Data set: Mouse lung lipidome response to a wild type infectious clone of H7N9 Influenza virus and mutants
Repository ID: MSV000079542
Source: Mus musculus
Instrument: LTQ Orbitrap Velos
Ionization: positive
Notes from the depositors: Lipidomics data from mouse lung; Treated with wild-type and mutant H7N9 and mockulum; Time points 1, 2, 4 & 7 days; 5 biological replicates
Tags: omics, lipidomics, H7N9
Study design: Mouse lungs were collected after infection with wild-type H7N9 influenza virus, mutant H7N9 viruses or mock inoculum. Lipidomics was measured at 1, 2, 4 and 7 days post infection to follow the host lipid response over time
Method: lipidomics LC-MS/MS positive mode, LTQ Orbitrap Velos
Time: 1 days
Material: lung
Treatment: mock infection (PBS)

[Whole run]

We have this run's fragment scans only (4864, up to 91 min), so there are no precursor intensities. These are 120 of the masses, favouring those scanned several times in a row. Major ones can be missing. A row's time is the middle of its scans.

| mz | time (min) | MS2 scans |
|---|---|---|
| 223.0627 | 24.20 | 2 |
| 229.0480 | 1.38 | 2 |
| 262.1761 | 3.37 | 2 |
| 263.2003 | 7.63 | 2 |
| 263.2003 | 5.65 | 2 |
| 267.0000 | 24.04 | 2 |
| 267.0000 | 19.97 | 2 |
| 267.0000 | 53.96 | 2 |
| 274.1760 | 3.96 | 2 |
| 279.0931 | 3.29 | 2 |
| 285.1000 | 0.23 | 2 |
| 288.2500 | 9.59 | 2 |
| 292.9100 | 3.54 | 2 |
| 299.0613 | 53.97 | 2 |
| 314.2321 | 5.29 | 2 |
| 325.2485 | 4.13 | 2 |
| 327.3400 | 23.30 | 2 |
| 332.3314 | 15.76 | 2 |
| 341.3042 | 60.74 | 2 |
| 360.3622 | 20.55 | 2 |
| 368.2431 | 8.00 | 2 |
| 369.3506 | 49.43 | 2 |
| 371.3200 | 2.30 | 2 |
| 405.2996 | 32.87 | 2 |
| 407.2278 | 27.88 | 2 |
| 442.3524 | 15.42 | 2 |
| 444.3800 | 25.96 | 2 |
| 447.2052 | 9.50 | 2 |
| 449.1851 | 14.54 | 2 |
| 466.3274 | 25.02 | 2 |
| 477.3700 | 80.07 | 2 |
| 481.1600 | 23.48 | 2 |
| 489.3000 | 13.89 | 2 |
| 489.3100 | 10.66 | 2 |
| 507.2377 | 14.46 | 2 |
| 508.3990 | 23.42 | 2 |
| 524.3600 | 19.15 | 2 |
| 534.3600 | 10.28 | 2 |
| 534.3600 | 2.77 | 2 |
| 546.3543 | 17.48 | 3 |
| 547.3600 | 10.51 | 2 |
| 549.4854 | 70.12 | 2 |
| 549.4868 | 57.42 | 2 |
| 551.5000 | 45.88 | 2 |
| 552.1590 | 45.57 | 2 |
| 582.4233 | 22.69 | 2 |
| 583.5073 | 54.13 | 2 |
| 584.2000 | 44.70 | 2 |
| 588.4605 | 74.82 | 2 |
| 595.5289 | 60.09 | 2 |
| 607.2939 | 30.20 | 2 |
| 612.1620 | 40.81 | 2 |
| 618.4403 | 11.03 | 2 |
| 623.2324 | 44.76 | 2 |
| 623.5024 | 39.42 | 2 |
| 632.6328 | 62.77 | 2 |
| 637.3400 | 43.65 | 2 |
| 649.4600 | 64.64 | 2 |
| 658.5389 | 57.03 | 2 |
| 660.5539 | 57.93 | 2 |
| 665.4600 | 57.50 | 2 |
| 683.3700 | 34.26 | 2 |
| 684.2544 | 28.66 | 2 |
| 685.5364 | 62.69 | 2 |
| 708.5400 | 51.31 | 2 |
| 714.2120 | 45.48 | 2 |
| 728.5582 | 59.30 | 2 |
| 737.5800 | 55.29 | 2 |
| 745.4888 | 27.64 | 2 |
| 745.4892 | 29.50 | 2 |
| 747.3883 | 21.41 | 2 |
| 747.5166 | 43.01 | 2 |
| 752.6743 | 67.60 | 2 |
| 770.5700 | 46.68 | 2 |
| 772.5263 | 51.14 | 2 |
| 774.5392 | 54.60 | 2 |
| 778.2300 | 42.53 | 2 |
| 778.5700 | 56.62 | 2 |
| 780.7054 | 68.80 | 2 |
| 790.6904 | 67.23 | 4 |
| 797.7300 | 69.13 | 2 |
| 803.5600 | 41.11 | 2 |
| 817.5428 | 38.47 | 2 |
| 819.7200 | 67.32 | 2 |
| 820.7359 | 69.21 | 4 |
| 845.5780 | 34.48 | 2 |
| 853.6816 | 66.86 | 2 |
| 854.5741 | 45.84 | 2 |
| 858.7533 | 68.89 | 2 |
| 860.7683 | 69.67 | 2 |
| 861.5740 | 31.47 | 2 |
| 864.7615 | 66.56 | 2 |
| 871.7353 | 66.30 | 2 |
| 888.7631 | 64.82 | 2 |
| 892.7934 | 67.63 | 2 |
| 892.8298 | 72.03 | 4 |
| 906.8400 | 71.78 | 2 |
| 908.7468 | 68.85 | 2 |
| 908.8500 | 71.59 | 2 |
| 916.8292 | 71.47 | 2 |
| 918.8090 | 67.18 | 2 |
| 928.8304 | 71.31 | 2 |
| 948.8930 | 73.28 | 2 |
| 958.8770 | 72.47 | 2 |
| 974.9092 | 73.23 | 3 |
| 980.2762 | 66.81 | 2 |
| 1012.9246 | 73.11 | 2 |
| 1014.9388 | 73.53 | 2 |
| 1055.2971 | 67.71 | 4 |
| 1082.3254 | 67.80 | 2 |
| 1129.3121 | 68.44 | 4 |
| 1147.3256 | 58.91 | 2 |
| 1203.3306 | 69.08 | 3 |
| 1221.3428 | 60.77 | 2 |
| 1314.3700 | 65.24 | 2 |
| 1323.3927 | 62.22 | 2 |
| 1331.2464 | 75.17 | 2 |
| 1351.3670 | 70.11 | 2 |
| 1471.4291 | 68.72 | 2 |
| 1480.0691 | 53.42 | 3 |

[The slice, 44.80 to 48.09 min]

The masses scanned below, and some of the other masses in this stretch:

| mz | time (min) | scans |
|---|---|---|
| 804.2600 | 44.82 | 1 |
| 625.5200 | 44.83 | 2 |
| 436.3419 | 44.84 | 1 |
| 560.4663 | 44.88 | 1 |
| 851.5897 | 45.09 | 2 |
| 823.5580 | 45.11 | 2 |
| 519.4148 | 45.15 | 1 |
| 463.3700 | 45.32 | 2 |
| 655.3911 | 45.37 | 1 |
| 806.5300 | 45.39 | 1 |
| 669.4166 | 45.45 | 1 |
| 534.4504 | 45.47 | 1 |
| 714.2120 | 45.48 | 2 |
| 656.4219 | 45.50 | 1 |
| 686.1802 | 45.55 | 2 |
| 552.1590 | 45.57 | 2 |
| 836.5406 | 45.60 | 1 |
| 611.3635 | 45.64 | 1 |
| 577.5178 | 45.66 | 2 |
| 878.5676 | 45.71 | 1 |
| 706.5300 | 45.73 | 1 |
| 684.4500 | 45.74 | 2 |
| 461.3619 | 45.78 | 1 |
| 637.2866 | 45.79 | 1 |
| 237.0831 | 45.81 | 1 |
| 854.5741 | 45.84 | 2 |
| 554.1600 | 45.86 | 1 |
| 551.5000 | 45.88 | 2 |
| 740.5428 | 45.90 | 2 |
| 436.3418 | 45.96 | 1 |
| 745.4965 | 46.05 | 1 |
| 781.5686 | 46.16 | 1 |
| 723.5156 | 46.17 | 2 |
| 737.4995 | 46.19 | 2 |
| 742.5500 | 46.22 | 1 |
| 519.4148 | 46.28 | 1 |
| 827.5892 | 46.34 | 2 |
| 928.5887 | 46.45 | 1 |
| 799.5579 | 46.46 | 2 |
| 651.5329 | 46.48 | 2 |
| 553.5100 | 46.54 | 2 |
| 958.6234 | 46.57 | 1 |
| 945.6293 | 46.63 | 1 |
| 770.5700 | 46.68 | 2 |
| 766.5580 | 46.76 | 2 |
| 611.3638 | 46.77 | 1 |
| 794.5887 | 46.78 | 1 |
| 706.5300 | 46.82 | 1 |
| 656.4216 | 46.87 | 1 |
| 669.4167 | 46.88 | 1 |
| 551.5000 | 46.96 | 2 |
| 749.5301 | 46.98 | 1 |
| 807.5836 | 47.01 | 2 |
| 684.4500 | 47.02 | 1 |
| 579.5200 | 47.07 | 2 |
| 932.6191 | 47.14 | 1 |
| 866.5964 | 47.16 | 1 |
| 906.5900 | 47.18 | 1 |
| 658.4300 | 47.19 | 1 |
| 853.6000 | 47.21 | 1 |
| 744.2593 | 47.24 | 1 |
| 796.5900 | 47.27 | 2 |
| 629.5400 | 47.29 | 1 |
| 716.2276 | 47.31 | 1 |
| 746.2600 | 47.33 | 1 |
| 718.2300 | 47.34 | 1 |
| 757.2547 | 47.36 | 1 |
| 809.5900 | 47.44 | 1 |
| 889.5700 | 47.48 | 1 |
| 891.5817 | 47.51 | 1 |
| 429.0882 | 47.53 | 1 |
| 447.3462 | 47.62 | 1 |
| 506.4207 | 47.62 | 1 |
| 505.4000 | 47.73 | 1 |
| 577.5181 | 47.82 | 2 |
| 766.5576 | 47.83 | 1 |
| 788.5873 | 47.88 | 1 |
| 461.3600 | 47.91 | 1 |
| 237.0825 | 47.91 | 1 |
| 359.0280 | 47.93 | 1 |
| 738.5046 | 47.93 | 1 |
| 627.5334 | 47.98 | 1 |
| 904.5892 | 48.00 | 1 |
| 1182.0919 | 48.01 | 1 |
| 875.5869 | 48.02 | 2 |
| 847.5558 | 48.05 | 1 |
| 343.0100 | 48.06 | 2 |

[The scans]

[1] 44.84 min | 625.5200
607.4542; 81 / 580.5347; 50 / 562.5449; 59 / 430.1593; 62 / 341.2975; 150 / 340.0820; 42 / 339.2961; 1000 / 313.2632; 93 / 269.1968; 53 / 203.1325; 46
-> Composition C41H69O4+; not identified further. This scan alone may not settle the call. Some main peaks are unassigned, so the spectrum may be mixed.

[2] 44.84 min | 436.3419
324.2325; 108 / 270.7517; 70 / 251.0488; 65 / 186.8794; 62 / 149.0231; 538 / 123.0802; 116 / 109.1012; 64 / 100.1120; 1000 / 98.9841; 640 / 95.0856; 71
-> Best ion formula, uncertain: C26H46NO4+. The call may need more than this one scan.
Peak assignments:
95.0856 = C7H11+
109.1012 = C8H13+
123.0802 = C8H11O+
149.0231 = C8H5O3+

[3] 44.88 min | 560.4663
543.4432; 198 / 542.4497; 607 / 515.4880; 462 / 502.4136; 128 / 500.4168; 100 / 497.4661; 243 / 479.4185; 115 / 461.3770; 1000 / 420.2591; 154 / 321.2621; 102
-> Best ion formula, uncertain: C35H62NO4+.

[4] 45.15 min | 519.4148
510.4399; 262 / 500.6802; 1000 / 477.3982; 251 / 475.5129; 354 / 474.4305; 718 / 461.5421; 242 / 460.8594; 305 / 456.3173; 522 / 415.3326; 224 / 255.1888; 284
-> Best ion formula, uncertain: C31H55N2O4+. This ion alone may not settle the call. Some main peaks are unassigned, so the spectrum may be mixed.

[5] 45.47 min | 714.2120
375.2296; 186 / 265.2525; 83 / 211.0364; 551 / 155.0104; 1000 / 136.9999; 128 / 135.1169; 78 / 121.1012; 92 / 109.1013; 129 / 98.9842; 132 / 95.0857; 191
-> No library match. No confident formula. Small ions: 135.1169 C10H15+, 121.1012 C9H13+, 109.1013 C8H13+, 95.0857 C7H11+.

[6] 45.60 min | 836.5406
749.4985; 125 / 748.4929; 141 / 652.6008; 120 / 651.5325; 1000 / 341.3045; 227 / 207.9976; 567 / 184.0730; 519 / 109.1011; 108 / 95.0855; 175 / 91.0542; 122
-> Tentatively the lipid PS 40:6 (C46H78NO10P, [M+H]+).
Peak assignments:
91.0542 = C7H7+
95.0855 = C7H11+
109.1011 = C8H13+
184.0730 = C5H15NO4P+
341.3045 = C21H41O3+
652.6008 = C44H78NO2+ (C2HO8P lost)
748.4929 = C42H71NO8P+ (C4H8O2 lost)

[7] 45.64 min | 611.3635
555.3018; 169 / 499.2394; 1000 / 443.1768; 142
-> Best ion formula, uncertain: C40H52O3P+. Likely class: Benzene and substituted derivatives.
Peak assignments:
443.1768 = C28H28O3P+ (C12H24 lost)
499.2394 = C32H36O3P+ (C8H16 lost)
555.3018 = C36H44O3P+ (C4H8 lost)
Structure candidates for C40H51O3P [M+H]+, most likely first:
CC(C)(C)c1ccc(OP(Oc2ccc(-c3ccccc3)cc2)Oc2ccc(C(C)(C)C)cc2C(C)(C)C)c(C(C)(C)C)c1 (in silico): 0.10
other: 0.90

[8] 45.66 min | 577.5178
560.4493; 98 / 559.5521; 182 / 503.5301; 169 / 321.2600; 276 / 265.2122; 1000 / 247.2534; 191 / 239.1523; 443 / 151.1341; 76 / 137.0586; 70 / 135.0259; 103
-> Composition C37H69O4+; not identified further. This scan alone may not settle the call.

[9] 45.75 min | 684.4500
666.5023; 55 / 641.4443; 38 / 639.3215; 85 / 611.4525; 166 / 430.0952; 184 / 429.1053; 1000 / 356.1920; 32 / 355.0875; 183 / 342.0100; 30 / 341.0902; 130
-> Likely siloxane background ion. This scan alone may not settle the call.

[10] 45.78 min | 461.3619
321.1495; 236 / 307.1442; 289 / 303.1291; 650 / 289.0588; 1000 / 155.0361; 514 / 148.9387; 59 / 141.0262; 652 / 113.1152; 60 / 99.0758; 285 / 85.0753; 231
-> Best ion formula, uncertain: C29H49O4+. This ion alone may not settle the call. Some main peaks are unassigned, so the spectrum may be mixed.

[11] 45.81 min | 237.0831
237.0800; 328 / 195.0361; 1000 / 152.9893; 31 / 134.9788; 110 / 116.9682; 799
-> Likely inorganic or metal-containing ion.

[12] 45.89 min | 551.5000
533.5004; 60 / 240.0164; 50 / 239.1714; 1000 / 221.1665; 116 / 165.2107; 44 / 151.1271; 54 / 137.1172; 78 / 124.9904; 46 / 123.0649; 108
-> Composition C35H67O4+; not identified further. This scan alone may not settle the call.

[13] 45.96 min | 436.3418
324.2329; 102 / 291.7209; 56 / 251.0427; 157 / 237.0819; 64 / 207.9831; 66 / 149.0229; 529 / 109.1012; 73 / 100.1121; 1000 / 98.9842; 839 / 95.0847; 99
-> Best ion formula, uncertain: C26H46NO4+. This ion alone may not settle the call.
Peak assignments:
95.0847 = C7H11+
109.1012 = C8H13+
149.0229 = C8H5O3+

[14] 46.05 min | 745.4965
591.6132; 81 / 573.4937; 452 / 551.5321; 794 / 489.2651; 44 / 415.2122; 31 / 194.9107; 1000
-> Best ion formula, uncertain: C38H75NaO10P+. This scan alone may not settle the call.

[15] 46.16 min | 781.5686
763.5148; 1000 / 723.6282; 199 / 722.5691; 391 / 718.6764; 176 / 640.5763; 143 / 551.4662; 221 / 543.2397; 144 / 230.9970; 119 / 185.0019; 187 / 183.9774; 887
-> Best ion formula, uncertain: C40H82N2O10P+. This scan alone may not settle the call.
Peak assignments:
551.4662 = C34H63O5+
640.5763 = C39H79NO3P+ (CH3NO7 lost)
722.5691 = C39H81NO8P+ (CHNO2 lost)

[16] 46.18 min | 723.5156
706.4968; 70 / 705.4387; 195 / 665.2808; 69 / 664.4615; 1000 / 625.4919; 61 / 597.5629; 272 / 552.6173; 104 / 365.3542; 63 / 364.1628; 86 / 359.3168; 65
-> Best ion formula, uncertain: C38H76O10P+. This ion alone may not settle the call.

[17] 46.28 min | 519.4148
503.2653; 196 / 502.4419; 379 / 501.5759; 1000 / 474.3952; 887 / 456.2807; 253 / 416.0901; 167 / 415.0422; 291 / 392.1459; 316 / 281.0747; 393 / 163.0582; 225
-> Best ion formula, uncertain: C31H55N2O4+. This ion alone may not settle the call. Some main peaks are unassigned, so the spectrum may be mixed.

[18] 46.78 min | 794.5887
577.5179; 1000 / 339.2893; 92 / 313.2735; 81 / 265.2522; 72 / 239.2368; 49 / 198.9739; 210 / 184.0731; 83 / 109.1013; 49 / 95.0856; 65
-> Best ion formula, uncertain: C42H85NO10P+.
Peak assignments:
95.0856 = C7H11+
109.1013 = C8H13+
184.0731 = C5H15NO4P+
239.2368 = C16H31O+
265.2522 = C18H33O+
313.2735 = C19H37O3+
339.2893 = C21H39O3+
577.5179 = C37H69O4+

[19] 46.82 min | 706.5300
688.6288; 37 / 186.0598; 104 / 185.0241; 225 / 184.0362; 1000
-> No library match. Tentative formulas, best first: C38H78NO6P2+ 0.15.

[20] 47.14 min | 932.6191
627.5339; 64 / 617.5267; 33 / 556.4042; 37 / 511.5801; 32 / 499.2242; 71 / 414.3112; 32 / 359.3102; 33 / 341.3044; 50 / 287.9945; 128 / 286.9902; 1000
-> Tentatively the lipid PI 40:4 (C49H87O13P, [M+NH4]+). This scan alone may not settle the call.
Peak assignments:
341.3044 = C21H41O3+
627.5339 = C41H71O4+

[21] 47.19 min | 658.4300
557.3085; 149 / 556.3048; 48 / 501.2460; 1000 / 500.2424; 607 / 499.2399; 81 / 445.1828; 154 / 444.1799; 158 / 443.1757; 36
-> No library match. Tentative formulas, best first: C38H60NO8+ 0.52. Top candidate: [M+H]+ of C38H59NO8. Assuming C38H60NO8+: fragments: 557.3085 C32H45O8+, 501.2460 C28H37O8+.

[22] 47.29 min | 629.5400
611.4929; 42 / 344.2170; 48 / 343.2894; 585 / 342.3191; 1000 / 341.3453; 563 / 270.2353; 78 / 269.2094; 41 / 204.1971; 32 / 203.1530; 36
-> Best ion formula, uncertain: C41H71O4+. What was isolated is the M+2 isotope of that ion.

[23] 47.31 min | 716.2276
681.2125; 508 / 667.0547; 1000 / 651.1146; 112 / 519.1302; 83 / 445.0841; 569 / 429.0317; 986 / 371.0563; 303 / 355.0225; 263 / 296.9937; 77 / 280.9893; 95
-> Likely siloxane background ion. This scan alone may not settle the call.

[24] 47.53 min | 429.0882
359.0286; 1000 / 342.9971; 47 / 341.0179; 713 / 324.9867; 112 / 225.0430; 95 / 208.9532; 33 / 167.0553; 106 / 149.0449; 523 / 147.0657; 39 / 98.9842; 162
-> Likely siloxane background ion.

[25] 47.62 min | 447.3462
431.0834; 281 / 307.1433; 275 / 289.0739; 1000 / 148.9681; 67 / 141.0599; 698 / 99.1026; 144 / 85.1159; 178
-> Best ion formula, uncertain: C28H47O4+. This scan alone may not settle the call. Some main peaks are unassigned, so the spectrum may be mixed.

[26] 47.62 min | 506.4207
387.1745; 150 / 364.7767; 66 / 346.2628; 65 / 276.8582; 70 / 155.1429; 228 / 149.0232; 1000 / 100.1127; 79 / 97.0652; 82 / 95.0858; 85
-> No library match. No confident formula. Small ions: 155.1429 C10H19O+, 100.1127 C6H14N+, 97.0652 C6H9O+, 95.0858 C7H11+.

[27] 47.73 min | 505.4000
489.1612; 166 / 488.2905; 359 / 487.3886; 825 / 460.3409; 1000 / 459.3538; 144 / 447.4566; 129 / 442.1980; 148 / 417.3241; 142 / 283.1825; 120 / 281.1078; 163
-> Best ion formula, uncertain: C30H53N2O4+.
Peak assignments:
417.3241 = C26H43NO3+•
460.3409 = C28H46NO4+ (C2H7N lost)
487.3886 = C30H51N2O3+ (H2O lost)

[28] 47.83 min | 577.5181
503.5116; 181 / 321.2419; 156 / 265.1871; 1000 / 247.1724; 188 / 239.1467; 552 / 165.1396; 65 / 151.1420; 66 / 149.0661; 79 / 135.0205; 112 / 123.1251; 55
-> Composition C37H69O4+; not identified further. This scan alone may not settle the call.

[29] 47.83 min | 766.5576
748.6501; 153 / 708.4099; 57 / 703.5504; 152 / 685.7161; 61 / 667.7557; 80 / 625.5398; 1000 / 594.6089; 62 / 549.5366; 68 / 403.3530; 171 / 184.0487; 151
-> Best ion formula, uncertain: C40H81NO10P+.
Peak assignments:
625.5398 = C38H73O6+ (C2H8NO4P lost)

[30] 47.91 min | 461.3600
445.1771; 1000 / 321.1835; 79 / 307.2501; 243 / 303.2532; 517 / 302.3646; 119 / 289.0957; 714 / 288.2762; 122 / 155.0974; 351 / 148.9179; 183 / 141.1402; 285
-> Best ion formula, uncertain: C29H49O4+. This scan alone may not settle the call. Some main peaks are unassigned, so the spectrum may be mixed.

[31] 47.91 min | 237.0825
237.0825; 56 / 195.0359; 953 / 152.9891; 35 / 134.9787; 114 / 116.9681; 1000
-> Likely inorganic or metal-containing ion.

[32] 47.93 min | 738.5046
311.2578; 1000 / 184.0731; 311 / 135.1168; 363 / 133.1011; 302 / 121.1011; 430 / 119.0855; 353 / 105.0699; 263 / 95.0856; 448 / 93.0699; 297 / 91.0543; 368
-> Composition C41H73NO8P+; not identified further.
Peak assignments:
91.0543 = C7H7+
93.0699 = C7H9+
95.0856 = C7H11+
105.0699 = C8H9+
119.0855 = C9H11+
121.1011 = C9H13+
133.1011 = C10H13+
135.1168 = C10H15+
184.0731 = C5H15NO4P+
311.2578 = C19H35O3+

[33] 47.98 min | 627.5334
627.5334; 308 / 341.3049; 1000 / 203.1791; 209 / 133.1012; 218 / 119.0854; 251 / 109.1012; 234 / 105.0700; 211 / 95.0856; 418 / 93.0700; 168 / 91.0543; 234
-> Best ion formula, uncertain: C41H71O4+.
Peak assignments:
91.0543 = C7H7+
93.0700 = C7H9+
95.0856 = C7H11+
105.0700 = C8H9+
109.1012 = C8H13+
119.0854 = C9H11+
133.1012 = C10H13+
203.1791 = C15H23+
341.3049 = C21H41O3+
627.5334 = precursor

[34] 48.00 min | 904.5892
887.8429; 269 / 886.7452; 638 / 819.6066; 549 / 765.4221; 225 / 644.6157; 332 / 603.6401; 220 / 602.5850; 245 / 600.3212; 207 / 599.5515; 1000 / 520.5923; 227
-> Best ion formula, uncertain: C47H87NO13P+.

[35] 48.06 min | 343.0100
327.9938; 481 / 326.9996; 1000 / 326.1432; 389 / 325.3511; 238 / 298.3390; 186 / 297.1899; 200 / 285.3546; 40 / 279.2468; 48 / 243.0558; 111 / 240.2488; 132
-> Likely inorganic or metal-containing ion. This scan alone may not settle the call.

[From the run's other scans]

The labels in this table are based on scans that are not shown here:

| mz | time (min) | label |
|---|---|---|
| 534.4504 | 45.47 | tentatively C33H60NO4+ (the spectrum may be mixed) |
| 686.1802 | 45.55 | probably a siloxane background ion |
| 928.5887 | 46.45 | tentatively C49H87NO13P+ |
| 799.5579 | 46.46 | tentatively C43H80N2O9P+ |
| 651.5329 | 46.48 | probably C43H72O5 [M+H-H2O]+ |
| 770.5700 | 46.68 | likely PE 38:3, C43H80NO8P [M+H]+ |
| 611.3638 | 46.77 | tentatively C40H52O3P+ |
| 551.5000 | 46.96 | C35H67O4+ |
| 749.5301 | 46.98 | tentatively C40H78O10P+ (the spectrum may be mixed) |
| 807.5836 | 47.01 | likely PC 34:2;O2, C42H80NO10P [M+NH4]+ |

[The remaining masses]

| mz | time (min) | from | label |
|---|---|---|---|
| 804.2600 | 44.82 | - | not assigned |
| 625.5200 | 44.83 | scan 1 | probably C41H69O4+ (the spectrum may be mixed) |
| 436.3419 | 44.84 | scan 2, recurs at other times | tentatively C26H46NO4+ (perhaps background, or a peak's tail) |
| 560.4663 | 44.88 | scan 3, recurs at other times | tentatively C35H62NO4+ (perhaps background, or a peak's tail) |
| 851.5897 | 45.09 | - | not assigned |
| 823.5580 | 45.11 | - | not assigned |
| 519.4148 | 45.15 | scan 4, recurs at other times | tentatively C31H55N2O4+ (the spectrum may be mixed) (perhaps background, or a peak's tail) |
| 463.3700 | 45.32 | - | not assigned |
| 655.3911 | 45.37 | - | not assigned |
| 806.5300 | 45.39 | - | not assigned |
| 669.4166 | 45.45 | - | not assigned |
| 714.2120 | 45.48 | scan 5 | not assigned |
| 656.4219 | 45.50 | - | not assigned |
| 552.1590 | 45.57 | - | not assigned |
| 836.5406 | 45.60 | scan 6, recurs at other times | tentatively PS 40:6, C46H78NO10P [M+H]+ (perhaps background, or a peak's tail) |
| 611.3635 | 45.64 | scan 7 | tentatively C40H52O3P+ |
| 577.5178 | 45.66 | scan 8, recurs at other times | probably C37H69O4+ (perhaps background, or a peak's tail) |
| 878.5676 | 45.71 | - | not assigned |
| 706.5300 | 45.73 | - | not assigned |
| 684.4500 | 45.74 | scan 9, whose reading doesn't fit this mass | not assigned |
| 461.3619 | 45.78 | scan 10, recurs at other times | tentatively C29H49O4+ (the spectrum may be mixed) (perhaps background, or a peak's tail) |
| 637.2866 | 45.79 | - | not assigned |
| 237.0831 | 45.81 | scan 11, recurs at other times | probably an inorganic or metal-containing ion (perhaps background, or a peak's tail) |
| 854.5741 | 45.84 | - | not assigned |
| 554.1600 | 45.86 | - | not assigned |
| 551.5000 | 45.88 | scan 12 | probably C35H67O4+ |
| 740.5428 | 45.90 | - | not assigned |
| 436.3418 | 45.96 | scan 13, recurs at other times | tentatively C26H46NO4+ (perhaps background, or a peak's tail) |
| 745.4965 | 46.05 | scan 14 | tentatively C38H75NaO10P+ |
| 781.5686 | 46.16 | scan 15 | tentatively C40H82N2O10P+ |
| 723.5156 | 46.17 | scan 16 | tentatively C38H76O10P+ |
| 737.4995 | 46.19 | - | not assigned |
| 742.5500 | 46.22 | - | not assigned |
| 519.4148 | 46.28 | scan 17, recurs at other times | tentatively C31H55N2O4+ (the spectrum may be mixed) (perhaps background, or a peak's tail) |
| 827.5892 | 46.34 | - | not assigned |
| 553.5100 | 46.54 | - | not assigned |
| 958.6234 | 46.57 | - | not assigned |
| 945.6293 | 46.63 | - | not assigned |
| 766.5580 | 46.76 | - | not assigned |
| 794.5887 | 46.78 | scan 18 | tentatively C42H85NO10P+ |
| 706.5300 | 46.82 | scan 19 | not assigned |
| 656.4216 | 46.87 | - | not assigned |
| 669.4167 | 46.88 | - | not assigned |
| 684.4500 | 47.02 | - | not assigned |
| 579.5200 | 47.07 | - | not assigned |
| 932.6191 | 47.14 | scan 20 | tentatively PI 40:4, C49H87O13P [M+NH4]+ |
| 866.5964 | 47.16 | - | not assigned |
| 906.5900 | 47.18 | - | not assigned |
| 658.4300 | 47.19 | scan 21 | not assigned |
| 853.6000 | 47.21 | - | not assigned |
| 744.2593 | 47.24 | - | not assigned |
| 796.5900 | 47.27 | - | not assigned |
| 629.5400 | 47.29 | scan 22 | perhaps an isotope peak of C41H71O4+ |
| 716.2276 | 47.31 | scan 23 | probably a siloxane background ion |
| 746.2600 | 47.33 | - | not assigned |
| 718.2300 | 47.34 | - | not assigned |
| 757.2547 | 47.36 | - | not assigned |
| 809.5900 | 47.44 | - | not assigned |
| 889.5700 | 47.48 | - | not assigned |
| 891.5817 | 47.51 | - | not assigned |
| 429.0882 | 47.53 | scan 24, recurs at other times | probably a siloxane background ion (perhaps background, or a peak's tail) |
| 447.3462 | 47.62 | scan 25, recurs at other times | tentatively C28H47O4+ (the spectrum may be mixed) (perhaps background, or a peak's tail) |
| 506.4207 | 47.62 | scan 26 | not assigned |
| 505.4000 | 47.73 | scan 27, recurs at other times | tentatively C30H53N2O4+ (perhaps background, or a peak's tail) |
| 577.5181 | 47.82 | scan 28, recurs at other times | probably C37H69O4+ (perhaps background, or a peak's tail) |
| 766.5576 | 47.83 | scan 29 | tentatively C40H81NO10P+ |
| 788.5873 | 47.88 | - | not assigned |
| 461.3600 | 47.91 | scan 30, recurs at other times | tentatively C29H49O4+ (the spectrum may be mixed) (perhaps background, or a peak's tail) |
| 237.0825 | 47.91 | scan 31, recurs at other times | probably an inorganic or metal-containing ion (perhaps background, or a peak's tail) |
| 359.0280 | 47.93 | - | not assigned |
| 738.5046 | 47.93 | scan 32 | C41H73NO8P+ |
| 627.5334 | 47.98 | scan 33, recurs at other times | tentatively C41H71O4+ (perhaps background, or a peak's tail) |
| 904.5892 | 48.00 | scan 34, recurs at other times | tentatively C47H87NO13P+ (perhaps background, or a peak's tail) |
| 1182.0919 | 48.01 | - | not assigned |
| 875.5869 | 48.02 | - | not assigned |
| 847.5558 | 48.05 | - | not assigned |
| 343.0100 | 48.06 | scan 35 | probably an inorganic or metal-containing ion |